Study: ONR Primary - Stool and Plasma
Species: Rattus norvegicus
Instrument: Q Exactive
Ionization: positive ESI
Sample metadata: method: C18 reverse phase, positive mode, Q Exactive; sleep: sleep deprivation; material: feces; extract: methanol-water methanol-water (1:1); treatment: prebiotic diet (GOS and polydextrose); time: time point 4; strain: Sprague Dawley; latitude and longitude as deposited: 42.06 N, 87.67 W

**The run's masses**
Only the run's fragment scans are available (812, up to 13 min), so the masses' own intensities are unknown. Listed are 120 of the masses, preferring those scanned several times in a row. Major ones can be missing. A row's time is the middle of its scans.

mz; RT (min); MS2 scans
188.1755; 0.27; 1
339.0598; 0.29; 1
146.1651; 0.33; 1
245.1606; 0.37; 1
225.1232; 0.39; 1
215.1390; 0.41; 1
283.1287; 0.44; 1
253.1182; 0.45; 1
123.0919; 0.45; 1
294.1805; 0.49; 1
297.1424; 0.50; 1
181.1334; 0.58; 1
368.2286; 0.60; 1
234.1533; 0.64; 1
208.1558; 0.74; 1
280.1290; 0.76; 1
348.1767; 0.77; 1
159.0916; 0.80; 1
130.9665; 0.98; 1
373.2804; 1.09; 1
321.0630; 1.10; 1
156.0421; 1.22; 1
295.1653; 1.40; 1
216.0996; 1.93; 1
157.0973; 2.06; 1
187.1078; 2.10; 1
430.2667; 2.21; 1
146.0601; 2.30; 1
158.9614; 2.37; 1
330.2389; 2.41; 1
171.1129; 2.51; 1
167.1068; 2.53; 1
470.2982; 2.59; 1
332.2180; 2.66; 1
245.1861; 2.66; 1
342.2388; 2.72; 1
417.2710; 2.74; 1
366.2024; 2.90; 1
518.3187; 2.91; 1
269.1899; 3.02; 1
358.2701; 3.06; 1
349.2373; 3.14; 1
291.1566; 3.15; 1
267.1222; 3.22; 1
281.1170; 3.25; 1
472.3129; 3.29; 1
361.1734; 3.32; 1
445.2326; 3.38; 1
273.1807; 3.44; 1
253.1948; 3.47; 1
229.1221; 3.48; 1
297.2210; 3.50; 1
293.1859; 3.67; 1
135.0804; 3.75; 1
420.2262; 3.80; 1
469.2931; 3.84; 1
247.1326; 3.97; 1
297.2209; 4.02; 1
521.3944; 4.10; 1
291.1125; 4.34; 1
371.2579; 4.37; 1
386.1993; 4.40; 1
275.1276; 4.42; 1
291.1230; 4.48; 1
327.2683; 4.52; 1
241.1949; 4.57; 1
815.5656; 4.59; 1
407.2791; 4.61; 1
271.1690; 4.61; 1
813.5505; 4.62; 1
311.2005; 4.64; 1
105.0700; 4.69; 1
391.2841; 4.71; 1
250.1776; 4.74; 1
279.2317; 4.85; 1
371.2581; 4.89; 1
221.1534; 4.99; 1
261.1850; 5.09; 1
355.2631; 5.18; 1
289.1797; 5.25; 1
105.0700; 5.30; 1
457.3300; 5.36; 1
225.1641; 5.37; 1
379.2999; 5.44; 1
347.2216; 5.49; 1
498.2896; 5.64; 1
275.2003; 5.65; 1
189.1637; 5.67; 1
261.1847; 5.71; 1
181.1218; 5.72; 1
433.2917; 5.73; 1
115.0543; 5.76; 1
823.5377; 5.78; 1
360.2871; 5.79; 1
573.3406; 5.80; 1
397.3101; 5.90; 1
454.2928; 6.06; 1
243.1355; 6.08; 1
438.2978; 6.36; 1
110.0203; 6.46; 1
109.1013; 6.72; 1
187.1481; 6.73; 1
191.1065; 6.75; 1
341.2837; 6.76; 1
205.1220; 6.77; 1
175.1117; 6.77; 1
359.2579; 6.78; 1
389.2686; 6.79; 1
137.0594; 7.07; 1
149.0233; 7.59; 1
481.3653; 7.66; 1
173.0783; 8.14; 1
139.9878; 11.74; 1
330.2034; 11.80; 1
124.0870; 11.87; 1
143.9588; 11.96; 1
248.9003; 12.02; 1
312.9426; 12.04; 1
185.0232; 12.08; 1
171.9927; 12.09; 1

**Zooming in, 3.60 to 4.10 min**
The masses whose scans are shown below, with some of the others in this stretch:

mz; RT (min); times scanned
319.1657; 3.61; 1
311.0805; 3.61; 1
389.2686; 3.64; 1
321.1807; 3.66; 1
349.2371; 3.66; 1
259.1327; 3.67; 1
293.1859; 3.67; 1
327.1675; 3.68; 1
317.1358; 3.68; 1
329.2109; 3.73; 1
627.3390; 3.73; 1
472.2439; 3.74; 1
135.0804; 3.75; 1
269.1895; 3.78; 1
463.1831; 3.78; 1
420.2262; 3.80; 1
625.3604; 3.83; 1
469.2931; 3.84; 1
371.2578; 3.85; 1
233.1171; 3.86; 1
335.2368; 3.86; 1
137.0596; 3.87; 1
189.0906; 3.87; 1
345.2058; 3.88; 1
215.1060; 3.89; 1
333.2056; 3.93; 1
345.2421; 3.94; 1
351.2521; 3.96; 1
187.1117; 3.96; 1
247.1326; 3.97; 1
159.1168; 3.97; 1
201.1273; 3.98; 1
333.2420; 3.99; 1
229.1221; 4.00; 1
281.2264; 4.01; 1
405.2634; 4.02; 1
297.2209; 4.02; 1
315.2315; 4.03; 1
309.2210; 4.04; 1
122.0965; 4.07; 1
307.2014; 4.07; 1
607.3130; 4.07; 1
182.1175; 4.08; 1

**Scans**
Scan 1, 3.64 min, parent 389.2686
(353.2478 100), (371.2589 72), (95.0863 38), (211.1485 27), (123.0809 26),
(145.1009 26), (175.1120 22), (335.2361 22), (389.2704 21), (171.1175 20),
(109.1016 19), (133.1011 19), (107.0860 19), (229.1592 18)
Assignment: Likely formula C24H40O6 ([M+H-2H2O]+, ion C24H37O4+). Likely class: Steroids and steroid derivatives.
Peak formulas, by exact mass: 95.0863 C7H11+; 107.0860 C8H11+; 109.1016 C8H13+; 123.0809 C8H11O+; 133.1011 C10H13+; 145.1009 C11H13+; 171.1175 C13H15+; 175.1120 C12H15O+; 211.1485 C16H19+ loss of C8H18O4; 229.1592 C16H21O+ loss of C8H16O3; 353.2478 C24H33O2+ loss of 2 H2O; 371.2589 C24H35O3+ loss of H2O; 389.2704 C24H37O4+ precursor
Structure candidates, most likely first: 3beta,7alpha,12alpha-Trihydroxychol-5-en-24-oic Acid, CC(CCC(=O)O)C1CCC2C3C(O)C=C4CC(O)CCC4(C)C3CC(O)C12C as [M+H-H2O]+: 0.11; CC(CCC(=O)O)C1CCC2C3C(O)C(O)C4CC(O)CCC4(C)C3CC(O)C12C as [M+H-2H2O]+: 0.05; CC(CCC(=O)O)C1CCC2C3C(=O)C(O)C4CC(O)CCC4(C)C3CCC12C as [M+H-H2O]+: 0.04; something else: 0.80

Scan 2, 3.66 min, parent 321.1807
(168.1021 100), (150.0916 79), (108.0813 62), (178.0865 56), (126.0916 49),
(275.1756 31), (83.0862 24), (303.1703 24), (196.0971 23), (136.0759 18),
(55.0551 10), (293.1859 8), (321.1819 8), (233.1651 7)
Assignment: Likely formula C17H24N2O4 ([M+H]+, ion C17H25N2O4+).
Peak formulas, by exact mass: 55.0551 C4H7+; 83.0862 C6H11+; 108.0813 C7H10N+; 126.0916 C7H12NO+ loss of C10H13NO3; 136.0759 C8H10NO+ loss of C9H15NO3; 150.0916 C9H12NO+ loss of C8H13NO3; 168.1021 C9H14NO2+ loss of C8H11NO2; 178.0865 C10H12NO2+ loss of C7H13NO2; 196.0971 C10H14NO3+ loss of C7H11NO; 233.1651 C14H21N2O+ loss of C3H4O3; 275.1756 C16H23N2O2+ loss of CH2O2; 293.1859 C16H25N2O3+ loss of CO; 303.1703 C17H23N2O3+ loss of H2O; 321.1819 C17H25N2O4+ precursor

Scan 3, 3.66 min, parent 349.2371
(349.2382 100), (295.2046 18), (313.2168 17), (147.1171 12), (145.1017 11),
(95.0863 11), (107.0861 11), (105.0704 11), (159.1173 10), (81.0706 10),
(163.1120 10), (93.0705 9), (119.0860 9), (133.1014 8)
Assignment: Ion formula C21H33O4+; adduct and structure open. Likely class: Steroids and steroid derivatives.
Peak formulas, by exact mass: 81.0706 C6H9+; 93.0705 C7H9+; 95.0863 C7H11+; 105.0704 C8H9+; 107.0861 C8H11+; 119.0860 C9H11+; 133.1014 C10H13+; 145.1017 C11H13+; 147.1171 C11H15+; 159.1173 C12H15+ loss of C9H18O4; 163.1120 C11H15O+ loss of C10H18O3; 313.2168 C21H29O2+ loss of 2 H2O; 349.2382 C21H33O4+ precursor

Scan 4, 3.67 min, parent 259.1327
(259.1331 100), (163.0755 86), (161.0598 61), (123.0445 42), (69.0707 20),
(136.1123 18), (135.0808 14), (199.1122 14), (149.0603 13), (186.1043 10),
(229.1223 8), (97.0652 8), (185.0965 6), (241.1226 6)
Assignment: Ion formula C16H19O3+; adduct and structure open.
Peak formulas, by exact mass: 69.0707 C5H9+ loss of C11H10O3; 97.0652 C6H9O+ loss of C10H10O2; 123.0445 C7H7O2+ loss of C9H12O; 135.0808 C9H11O+ loss of C7H8O2; 149.0603 C9H9O2+ loss of C7H10O; 161.0598 C10H9O2+ loss of C6H10O; 163.0755 C10H11O2+ loss of C6H8O; 185.0965 C13H13O+ loss of C3H6O2; 186.1043 C13H14O+•; 199.1122 C14H15O+ loss of C2H4O2; 229.1223 C15H17O2+ loss of CH2O; 241.1226 C16H17O2+ loss of H2O; 259.1331 C16H19O3+ precursor

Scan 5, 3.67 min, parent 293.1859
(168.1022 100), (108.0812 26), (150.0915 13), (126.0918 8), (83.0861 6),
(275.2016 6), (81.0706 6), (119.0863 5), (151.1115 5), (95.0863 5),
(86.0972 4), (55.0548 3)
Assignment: Ion formula C16H25N2O3+; adduct and structure open.
Peak formulas, by exact mass: 81.0706 C6H9+; 83.0861 C6H11+; 95.0863 C7H11+ loss of C9H14N2O3; 108.0812 C7H10N+ loss of C9H15NO3; 119.0863 C9H11+ loss of C7H14N2O3; 126.0918 C7H12NO+ loss of C9H13NO2; 150.0915 C9H12NO+ loss of C7H13NO2; 151.1115 C10H15O+ loss of C6H10N2O2; 168.1022 C9H14NO2+ loss of C7H11NO

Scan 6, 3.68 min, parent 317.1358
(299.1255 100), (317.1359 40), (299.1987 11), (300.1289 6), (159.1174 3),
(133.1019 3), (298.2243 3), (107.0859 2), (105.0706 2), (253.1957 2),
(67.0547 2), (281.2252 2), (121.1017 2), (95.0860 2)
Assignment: Likely formula C16H22O5 ([M+Na]+, ion C16H22NaO5+).
Peak formulas, by exact mass: 299.1255 C16H20NaO4+ loss of H2O; 317.1359 C16H22NaO5+ precursor

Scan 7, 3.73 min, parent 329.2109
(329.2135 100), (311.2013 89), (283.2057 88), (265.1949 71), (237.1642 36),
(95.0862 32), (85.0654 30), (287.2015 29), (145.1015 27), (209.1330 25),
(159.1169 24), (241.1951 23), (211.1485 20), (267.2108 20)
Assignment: Ion formula C21H29O3+; adduct and structure open.
Peak formulas, by exact mass: 85.0654 C5H9O+; 95.0862 C7H11+; 145.1015 C11H13+ loss of C10H16O3; 159.1169 C12H15+ loss of C9H14O3; 209.1330 C16H17+ loss of C5H12O3; 211.1485 C16H19+ loss of C5H10O3; 237.1642 C18H21+ loss of C3H8O3; 241.1951 C18H25+ loss of C3H4O3; 265.1949 C20H25+ loss of CH2O2 + H2O; 267.2108 C20H27+ loss of CH2O3; 283.2057 C20H27O+ loss of CH2O2; 287.2015 C19H27O2+ loss of C2H2O; 311.2013 C21H27O2+ loss of H2O; 329.2135 C21H29O3+ precursor
Structure candidates for C21H28O3 [M+H]+, most likely first: CC1OC(=O)C23CCC4C(CCC5CC(=O)CCC54C)C2=CCC13 (in silico): 0.12; something else: 0.88

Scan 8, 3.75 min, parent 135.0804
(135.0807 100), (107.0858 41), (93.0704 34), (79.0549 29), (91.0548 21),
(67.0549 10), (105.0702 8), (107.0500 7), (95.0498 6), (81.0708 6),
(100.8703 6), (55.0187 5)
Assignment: Ion formula C9H11O+; adduct and structure open.
Peak formulas, by exact mass: 55.0187 C3H3O+ loss of C6H8; 67.0549 C5H7+ loss of C4H4O; 79.0549 C6H7+ loss of C3H4O; 81.0708 C6H9+ loss of C3H2O; 91.0548 C7H7+ loss of C2H4O; 93.0704 C7H9+ loss of C2H2O; 95.0498 C6H7O+ loss of C3H4; 105.0702 C8H9+ loss of CH2O; 107.0500 C7H7O+ loss of C2H4; 107.0858 C8H11+ loss of CO; 135.0807 C9H11O+ precursor

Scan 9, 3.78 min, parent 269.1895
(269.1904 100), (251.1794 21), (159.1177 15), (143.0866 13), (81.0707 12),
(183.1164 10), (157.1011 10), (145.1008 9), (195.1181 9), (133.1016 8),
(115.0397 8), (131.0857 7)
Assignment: Ion formula C19H25O+; adduct and structure open. Likely class: Steroids and steroid derivatives.
Peak formulas, by exact mass: 81.0707 C6H9+ loss of C13H16O; 131.0857 C10H11+ loss of C9H14O; 133.1016 C10H13+ loss of C9H12O; 143.0866 C11H11+ loss of C8H14O; 145.1008 C11H13+ loss of C8H12O; 157.1011 C12H13+ loss of C7H12O; 159.1177 C12H15+ loss of C7H10O; 183.1164 C14H15+ loss of C5H10O; 195.1181 C15H15+ loss of C4H10O; 251.1794 C19H23+ loss of H2O; 269.1904 C19H25O+ precursor
Structure candidates, most likely first: CC12CCC3C(C=CC4=CC=CCC43C)C1CCC2=O as [M+H]+: 0.18; CC12CCC3C(C=CC4=CC(O)CCC43C)C1CCC2=O as [M+H-H2O]+ (in silico): 0.11; 7a hydroxy dhea, CC12CCC3C(C(O)C=C4CC(O)CCC43C)C1CCC2=O as [M+H-2H2O]+: 0.07; something else: 0.64

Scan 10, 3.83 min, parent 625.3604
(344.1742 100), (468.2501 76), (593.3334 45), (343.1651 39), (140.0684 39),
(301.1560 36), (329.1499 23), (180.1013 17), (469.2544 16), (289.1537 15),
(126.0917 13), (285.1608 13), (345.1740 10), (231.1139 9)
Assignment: Likely formula C34H48N4O7 ([M+H]+, ion C34H49N4O7+). Likely class: Tetrapyrroles and derivatives.
Peak formulas, by exact mass: 126.0917 C7H12NO+; 231.1139 C13H15N2O2+; 285.1608 C17H21N2O2+; 301.1560 C17H21N2O3+; 329.1499 C18H21N2O4+; 343.1651 C19H23N2O4+; 344.1742 C19H24N2O4+•; 468.2501 C26H34N3O5+ loss of C8H15NO2; 593.3334 C33H45N4O6+ loss of CH4O

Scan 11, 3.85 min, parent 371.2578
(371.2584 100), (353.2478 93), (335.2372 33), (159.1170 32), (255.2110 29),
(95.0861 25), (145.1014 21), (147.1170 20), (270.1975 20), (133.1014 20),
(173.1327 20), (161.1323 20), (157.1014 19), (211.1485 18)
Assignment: Ion formula C24H35O3+; adduct and structure open. Likely class: Steroids and steroid derivatives.
Peak formulas, by exact mass: 95.0861 C7H11+; 133.1014 C10H13+; 145.1014 C11H13+; 147.1170 C11H15+; 157.1014 C12H13+; 159.1170 C12H15+; 161.1323 C12H17+; 173.1327 C13H17+ loss of C11H18O3; 211.1485 C16H19+ loss of C8H16O3; 255.2110 C19H27+ loss of C5H8O3; 270.1975 C19H26O+•; 335.2372 C24H31O+ loss of 2 H2O; 353.2478 C24H33O2+ loss of H2O; 371.2584 C24H35O3+ precursor

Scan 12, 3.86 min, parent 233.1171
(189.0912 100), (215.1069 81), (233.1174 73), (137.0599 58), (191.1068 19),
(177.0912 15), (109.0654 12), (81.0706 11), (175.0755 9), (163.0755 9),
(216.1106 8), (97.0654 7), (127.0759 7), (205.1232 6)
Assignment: Ion formula C14H17O3+; adduct and structure open.
Peak formulas, by exact mass: 81.0706 C6H9+ loss of C8H8O3; 97.0654 C6H9O+ loss of C8H8O2; 109.0654 C7H9O+ loss of C7H8O2; 127.0759 C7H11O2+ loss of C7H6O; 137.0599 C8H9O2+ loss of C6H8O; 163.0755 C10H11O2+ loss of C4H6O; 175.0755 C11H11O2+ loss of C3H6O; 177.0912 C11H13O2+ loss of C3H4O; 189.0912 C12H13O2+ loss of C2H4O; 191.1068 C12H15O2+ loss of C2H2O; 205.1232 C13H17O2+ loss of CO; 215.1069 C14H15O2+ loss of H2O; 233.1174 C14H17O3+ precursor

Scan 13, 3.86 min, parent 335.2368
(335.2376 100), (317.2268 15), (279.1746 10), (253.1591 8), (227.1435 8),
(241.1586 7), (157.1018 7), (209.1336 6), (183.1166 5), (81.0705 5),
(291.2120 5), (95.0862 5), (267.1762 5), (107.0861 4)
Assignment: Ion formula C24H31O+; adduct and structure open. Possibly formed in the source.
Peak formulas, by exact mass: 81.0705 C6H9+; 95.0862 C7H11+; 107.0861 C8H11+; 157.1018 C12H13+ loss of C12H18O; 183.1166 C14H15+ loss of C10H16O; 209.1336 C16H17+ loss of C8H14O; 227.1435 C16H19O+ loss of C8H12; 241.1586 C17H21O+ loss of C7H10; 253.1591 C18H21O+ loss of C6H10; 279.1746 C20H23O+ loss of C4H8; 291.2120 C22H27+ loss of C2H4O; 317.2268 C24H29+ loss of H2O; 335.2376 C24H31O+ precursor

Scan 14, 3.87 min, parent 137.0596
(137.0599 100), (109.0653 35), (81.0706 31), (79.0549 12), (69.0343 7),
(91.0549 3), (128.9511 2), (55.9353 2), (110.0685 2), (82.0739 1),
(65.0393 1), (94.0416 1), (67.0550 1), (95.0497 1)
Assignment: Ion formula C8H9O2+; adduct and structure open.
Peak formulas, by exact mass: 69.0343 C4H5O+ loss of C4H4O; 79.0549 C6H7+ loss of C2H2O2; 81.0706 C6H9+ loss of C2O2; 91.0549 C7H7+ loss of CH2O2; 109.0653 C7H9O+ loss of CO; 137.0599 C8H9O2+ precursor

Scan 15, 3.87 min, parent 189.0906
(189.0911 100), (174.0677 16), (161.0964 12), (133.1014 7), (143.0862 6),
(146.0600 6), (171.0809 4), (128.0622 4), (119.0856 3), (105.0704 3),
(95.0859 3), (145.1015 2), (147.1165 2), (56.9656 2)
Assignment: Ion formula C12H13O2+; adduct and structure open.
Peak formulas, by exact mass: 105.0704 C8H9+ loss of C4H4O2; 119.0856 C9H11+ loss of C3H2O2; 128.0622 C10H8+•; 133.1014 C10H13+ loss of C2O2; 143.0862 C11H11+ loss of CH2O2; 145.1015 C11H13+ loss of CO2; 161.0964 C11H13O+ loss of CO; 171.0809 C12H11O+ loss of H2O; 174.0677 C11H10O2+•; 189.0911 C12H13O2+ precursor

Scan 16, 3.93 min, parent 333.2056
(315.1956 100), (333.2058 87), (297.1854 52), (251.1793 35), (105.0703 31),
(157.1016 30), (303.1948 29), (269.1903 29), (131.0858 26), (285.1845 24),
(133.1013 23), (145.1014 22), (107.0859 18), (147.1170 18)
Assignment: Likely formula C20H28O4 ([M+H]+, ion C20H29O4+).
Peak formulas, by exact mass: 105.0703 C8H9+; 107.0859 C8H11+; 131.0858 C10H11+; 133.1013 C10H13+; 145.1014 C11H13+ loss of C9H16O4; 147.1170 C11H15+ loss of C9H14O4; 157.1016 C12H13+ loss of C8H16O4; 251.1793 C19H23+; 269.1903 C19H25O+ loss of CH2O2 + H2O; 297.1854 C20H25O2+ loss of 2 H2O; 315.1956 C20H27O3+ loss of H2O; 333.2058 C20H29O4+ precursor

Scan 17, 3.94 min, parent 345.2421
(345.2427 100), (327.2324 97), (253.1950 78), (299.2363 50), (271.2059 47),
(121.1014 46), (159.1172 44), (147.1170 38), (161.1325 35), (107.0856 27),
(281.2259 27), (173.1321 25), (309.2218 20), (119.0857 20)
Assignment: Ion formula C22H33O3+; adduct and structure open.
Peak formulas, by exact mass: 107.0856 C8H11+; 119.0857 C9H11+; 121.1014 C9H13+; 147.1170 C11H15+ loss of C11H18O3; 159.1172 C12H15+ loss of C10H18O3; 161.1325 C12H17+ loss of C10H16O3; 173.1321 C13H17+ loss of C9H16O3; 253.1950 C19H25+ loss of C3H8O3; 271.2059 C19H27O+ loss of C3H6O2; 309.2218 C22H29O+ loss of 2 H2O; 327.2324 C22H31O2+ loss of H2O; 345.2427 C22H33O3+ precursor
Structure candidates, most likely first: Dinorhyocholic acid, CC(C(=O)O)C1CCC2C3C(O)C(O)C4CC(O)CCC4(C)C3CCC12C as [M+H-2H2O]+: 0.17; CC1C(=O)OC2CC3C4CCC5CC6OC6CC5(C)C4CCC3(C)C21 as [M+H]+: 0.09; CC1C(=O)OC2CC3C4CCC5CC(O)C(O)CC5(C)C4CCC3(C)C21 as [M+H-H2O]+: 0.07; CC(C(=O)O)C1CCC2C3CC(=O)C45CC4CCC5(C)C3CCC12C as [M+H]+: 0.04; CC1C(=O)OC2CC3C4CCC5CC(=O)CCC5(C)C4CCC3(C)C21 as [M+H]+: 0.04; something else: 0.59

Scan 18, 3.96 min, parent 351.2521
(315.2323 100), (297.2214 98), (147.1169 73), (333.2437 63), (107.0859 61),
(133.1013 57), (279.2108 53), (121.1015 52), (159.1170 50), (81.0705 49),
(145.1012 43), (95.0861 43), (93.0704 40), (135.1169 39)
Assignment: Likely formula C21H34O4 ([M+H]+, ion C21H35O4+). Likely class: Steroids and steroid derivatives.
Peak formulas, by exact mass: 81.0705 C6H9+; 93.0704 C7H9+; 95.0861 C7H11+; 107.0859 C8H11+; 121.1015 C9H13+; 133.1013 C10H13+; 135.1169 C10H15+; 145.1012 C11H13+; 147.1169 C11H15+; 159.1170 C12H15+ loss of C9H20O4; 279.2108 C21H27+; 297.2214 C21H29O+ loss of 3 H2O; 315.2323 C21H31O2+ loss of 2 H2O; 333.2437 C21H33O3+ loss of H2O
Structure candidates for C21H34O4 [M+H]+, most likely first: 3alpha,20alpha,21-Trihydroxy-5beta-pregnane-11-one, CC12CC(=O)C3C(CCC4CC(O)CCC43C)C1CCC2C(O)CO: 0.30; Pregnanetriolone, CC(O)C1(O)CCC2C3CCC4CC(O)CCC4(C)C3C(=O)CC21C: 0.07; something else: 0.63

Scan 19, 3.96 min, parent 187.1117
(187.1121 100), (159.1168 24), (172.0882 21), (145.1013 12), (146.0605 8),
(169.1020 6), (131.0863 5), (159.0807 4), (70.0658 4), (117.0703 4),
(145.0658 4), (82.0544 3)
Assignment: Level 4: C13H15O+.
Peak formulas, by exact mass: 117.0703 C9H9+ loss of C4H6O; 131.0863 C10H11+ loss of C3H4O; 145.0658 C10H9O+ loss of C3H6; 145.1013 C11H13+ loss of C2H2O; 159.0807 C11H11O+ loss of C2H4; 159.1168 C12H15+ loss of CO; 169.1020 C13H13+ loss of H2O; 172.0882 C12H12O+•; 187.1121 C13H15O+ precursor

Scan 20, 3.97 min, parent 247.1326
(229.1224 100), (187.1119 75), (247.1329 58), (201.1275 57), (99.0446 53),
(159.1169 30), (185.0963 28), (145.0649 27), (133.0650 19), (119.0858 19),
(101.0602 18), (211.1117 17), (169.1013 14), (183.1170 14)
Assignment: Ion formula C15H19O3+; adduct and structure open.
Peak formulas, by exact mass: 99.0446 C5H7O2+ loss of C10H12O; 101.0602 C5H9O2+ loss of C10H10O; 119.0858 C9H11+ loss of C6H8O3; 133.0650 C9H9O+ loss of C6H10O2; 145.0649 C10H9O+ loss of C5H10O2; 159.1169 C12H15+ loss of C3H4O3; 169.1013 C13H13+ loss of C2H6O3; 183.1170 C14H15+ loss of CH2O2 + H2O; 185.0963 C13H13O+ loss of C2H6O2; 187.1119 C13H15O+ loss of C2H4O2; 201.1275 C14H17O+ loss of CH2O2; 211.1117 C15H15O+ loss of 2 H2O; 229.1224 C15H17O2+ loss of H2O; 247.1329 C15H19O3+ precursor

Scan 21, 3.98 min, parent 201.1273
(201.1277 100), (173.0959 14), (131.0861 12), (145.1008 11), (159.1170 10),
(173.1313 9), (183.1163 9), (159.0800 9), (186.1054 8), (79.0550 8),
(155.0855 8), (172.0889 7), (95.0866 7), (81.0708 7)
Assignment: Ion formula C14H17O+; adduct and structure open.
Peak formulas, by exact mass: 79.0550 C6H7+ loss of C8H10O; 81.0708 C6H9+ loss of C8H8O; 95.0866 C7H11+ loss of C7H6O; 131.0861 C10H11+ loss of C4H6O; 145.1008 C11H13+ loss of C3H4O; 155.0855 C12H11+ loss of C2H6O; 159.0800 C11H11O+ loss of C3H6; 159.1170 C12H15+ loss of C2H2O; 172.0889 C12H12O+•; 173.0959 C12H13O+ loss of C2H4; 183.1163 C14H15+ loss of H2O; 201.1277 C14H17O+ precursor
Structure candidates, most likely first: 2-ethyl-4,5-dimethyl-2H-naphthalen-1-one, CCC1C=C(C)c2c(C)cccc2C1=O as [M+H]+: 0.11; 3-(1-ethyl-2,3-dihydro-1H-inden-5-yl)prop-2-enal, CCC1CCc2cc(C=CC=O)ccc21 as [M+H]+: 0.08; CC12C=CC3=CC(=O)CCC3C1CCC2O as [M+H-H2O]+: 0.06; something else: 0.75

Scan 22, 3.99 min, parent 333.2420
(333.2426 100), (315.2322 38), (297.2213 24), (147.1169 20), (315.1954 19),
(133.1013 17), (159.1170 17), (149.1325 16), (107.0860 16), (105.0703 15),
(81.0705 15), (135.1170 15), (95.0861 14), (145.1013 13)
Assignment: Elutes with scan 18, and together they fit one molecule, C21H34O4, as [M+H]+ there and [M+H-H2O]+ here. So this ion is probably C21H33O3+.
Peak formulas, by exact mass: 81.0705 C6H9+; 95.0861 C7H11+; 105.0703 C8H9+; 107.0860 C8H11+; 133.1013 C10H13+; 135.1170 C10H15+ loss of C11H18O3; 145.1013 C11H13+ loss of C10H20O3; 147.1169 C11H15+ loss of C10H18O3; 149.1325 C11H17+ loss of C10H16O3; 159.1170 C12H15+ loss of C9H18O3; 297.2213 C21H29O+ loss of 2 H2O; 315.2322 C21H31O2+ loss of H2O; 333.2426 C21H33O3+ precursor

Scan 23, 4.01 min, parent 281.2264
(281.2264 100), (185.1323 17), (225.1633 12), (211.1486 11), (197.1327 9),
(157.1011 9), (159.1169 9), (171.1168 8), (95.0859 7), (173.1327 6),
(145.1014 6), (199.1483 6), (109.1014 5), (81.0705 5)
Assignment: Ion formula C21H29+; adduct and structure open.
Peak formulas, by exact mass: 81.0705 C6H9+; 95.0859 C7H11+ loss of C14H18; 109.1014 C8H13+ loss of C13H16; 145.1014 C11H13+ loss of C10H16; 157.1011 C12H13+ loss of C9H16; 159.1169 C12H15+ loss of C9H14; 171.1168 C13H15+ loss of C8H14; 173.1327 C13H17+ loss of C8H12; 185.1323 C14H17+ loss of C7H12; 197.1327 C15H17+ loss of C6H12; 199.1483 C15H19+ loss of C6H10; 211.1486 C16H19+ loss of C5H10; 225.1633 C17H21+ loss of C4H8; 281.2264 C21H29+ precursor

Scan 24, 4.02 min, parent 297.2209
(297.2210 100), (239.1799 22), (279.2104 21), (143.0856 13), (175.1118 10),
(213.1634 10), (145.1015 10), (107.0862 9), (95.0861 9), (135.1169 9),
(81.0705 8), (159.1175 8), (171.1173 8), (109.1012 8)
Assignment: Ion formula C21H29O+; adduct and structure open. Likely class: Steroids and steroid derivatives.
Peak formulas, by exact mass: 81.0705 C6H9+; 95.0861 C7H11+; 107.0862 C8H11+ loss of C13H18O; 109.1012 C8H13+ loss of C13H16O; 135.1169 C10H15+ loss of C11H14O; 143.0856 C11H11+ loss of C10H18O; 145.1015 C11H13+ loss of C10H16O; 159.1175 C12H15+ loss of C9H14O; 171.1173 C13H15+ loss of C8H14O; 175.1118 C12H15O+ loss of C9H14; 213.1634 C16H21+ loss of C5H8O; 239.1799 C18H23+ loss of C3H6O; 279.2104 C21H27+ loss of H2O; 297.2210 C21H29O+ precursor

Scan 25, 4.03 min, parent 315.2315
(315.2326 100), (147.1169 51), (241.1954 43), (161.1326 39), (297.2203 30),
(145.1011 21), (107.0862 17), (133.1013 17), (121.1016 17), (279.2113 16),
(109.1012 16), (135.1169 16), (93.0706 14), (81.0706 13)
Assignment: Appears at about the same time as scan 18, and the two masses fit one molecule, C21H34O4, as [M+H]+ there and [M+H-2H2O]+ here. The ion is then C21H31O2+.
Peak formulas, by exact mass: 81.0706 C6H9+; 93.0706 C7H9+; 107.0862 C8H11+; 109.1012 C8H13+; 121.1016 C9H13+ loss of C12H18O2; 133.1013 C10H13+ loss of C11H18O2; 135.1169 C10H15+ loss of C11H16O2; 145.1011 C11H13+ loss of C10H18O2; 147.1169 C11H15+ loss of C10H16O2; 161.1326 C12H17+ loss of C9H14O2; 241.1954 C18H25+ loss of C3H6O2; 279.2113 C21H27+ loss of 2 H2O; 315.2326 C21H31O2+ precursor

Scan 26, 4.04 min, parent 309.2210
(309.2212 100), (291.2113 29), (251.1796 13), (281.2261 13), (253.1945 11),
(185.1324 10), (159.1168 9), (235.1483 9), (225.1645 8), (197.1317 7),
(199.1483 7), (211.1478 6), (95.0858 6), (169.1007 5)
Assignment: Ion formula C22H29O+; adduct and structure open.
Peak formulas, by exact mass: 95.0858 C7H11+; 159.1168 C12H15+ loss of C10H14O; 169.1007 C13H13+ loss of C9H16O; 185.1324 C14H17+ loss of C8H12O; 199.1483 C15H19+ loss of C7H10O; 211.1478 C16H19+ loss of C6H10O; 225.1645 C17H21+ loss of C5H8O; 235.1483 C18H19+ loss of C4H10O; 251.1796 C19H23+ loss of C3H6O; 281.2261 C21H29+ loss of CO; 291.2113 C22H27+ loss of H2O; 309.2212 C22H29O+ precursor

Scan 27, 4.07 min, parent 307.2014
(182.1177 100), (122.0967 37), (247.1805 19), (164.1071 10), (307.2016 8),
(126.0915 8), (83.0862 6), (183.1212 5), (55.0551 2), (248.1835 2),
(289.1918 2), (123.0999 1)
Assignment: Ion formula probably C17H27N2O3+.
Peak formulas, by exact mass: 83.0862 C6H11+; 122.0967 C8H12N+ loss of C9H15NO3; 126.0915 C7H12NO+ loss of C10H15NO2; 164.1071 C10H14NO+ loss of C7H13NO2; 182.1177 C10H16NO2+ loss of C7H11NO; 247.1805 C15H23N2O+ loss of C2H4O2; 307.2016 C17H27N2O3+ precursor

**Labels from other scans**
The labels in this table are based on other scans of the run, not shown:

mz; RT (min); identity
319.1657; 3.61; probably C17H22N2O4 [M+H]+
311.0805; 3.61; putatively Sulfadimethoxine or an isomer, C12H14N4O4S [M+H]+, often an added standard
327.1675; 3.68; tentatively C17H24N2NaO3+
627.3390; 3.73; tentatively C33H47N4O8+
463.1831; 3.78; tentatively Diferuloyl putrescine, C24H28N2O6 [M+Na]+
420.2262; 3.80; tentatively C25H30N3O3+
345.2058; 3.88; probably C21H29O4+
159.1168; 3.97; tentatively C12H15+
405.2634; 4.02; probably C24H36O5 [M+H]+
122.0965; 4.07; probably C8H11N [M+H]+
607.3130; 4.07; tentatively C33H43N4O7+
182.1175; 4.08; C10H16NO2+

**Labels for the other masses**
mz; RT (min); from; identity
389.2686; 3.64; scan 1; probably C24H40O6 [M+H-2H2O]+
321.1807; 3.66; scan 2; probably C17H24N2O4 [M+H]+
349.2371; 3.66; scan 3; C21H33O4+
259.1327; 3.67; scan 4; C16H19O3+
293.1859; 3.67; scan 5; C16H25N2O3+
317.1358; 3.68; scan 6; probably C16H22O5 [M+Na]+
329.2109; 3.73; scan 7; C21H29O3+
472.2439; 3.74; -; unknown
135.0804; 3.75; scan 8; C9H11O+
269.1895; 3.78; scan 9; C19H25O+
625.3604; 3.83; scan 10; probably C34H48N4O7 [M+H]+
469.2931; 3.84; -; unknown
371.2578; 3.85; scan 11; C24H35O3+
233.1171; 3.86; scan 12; C14H17O3+
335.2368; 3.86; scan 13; C24H31O+
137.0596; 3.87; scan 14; C8H9O2+
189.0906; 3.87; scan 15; C12H13O2+
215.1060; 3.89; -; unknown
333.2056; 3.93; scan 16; probably C20H28O4 [M+H]+
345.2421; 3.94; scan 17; C22H33O3+
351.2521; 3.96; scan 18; probably C21H34O4 [M+H]+
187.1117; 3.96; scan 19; C13H15O+
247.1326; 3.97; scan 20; C15H19O3+
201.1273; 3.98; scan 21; C14H17O+
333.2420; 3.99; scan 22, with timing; probably [M+H-H2O]+ of the molecule that gives 351.2521 (C21H34O4)
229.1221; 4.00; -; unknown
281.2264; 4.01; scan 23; C21H29+
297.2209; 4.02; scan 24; C21H29O+
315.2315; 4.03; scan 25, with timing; probably [M+H-2H2O]+ of the molecule that gives 351.2521 (C21H34O4)
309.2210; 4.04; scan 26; C22H29O+
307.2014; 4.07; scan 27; tentatively C17H27N2O3+

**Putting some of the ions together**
- At 3.96 min, 3 masses probably come from one molecule, C21H34O4: 351.2521 [M+H]+, 333.2420 [M+H-H2O]+ and 315.2315 [M+H-2H2O]+.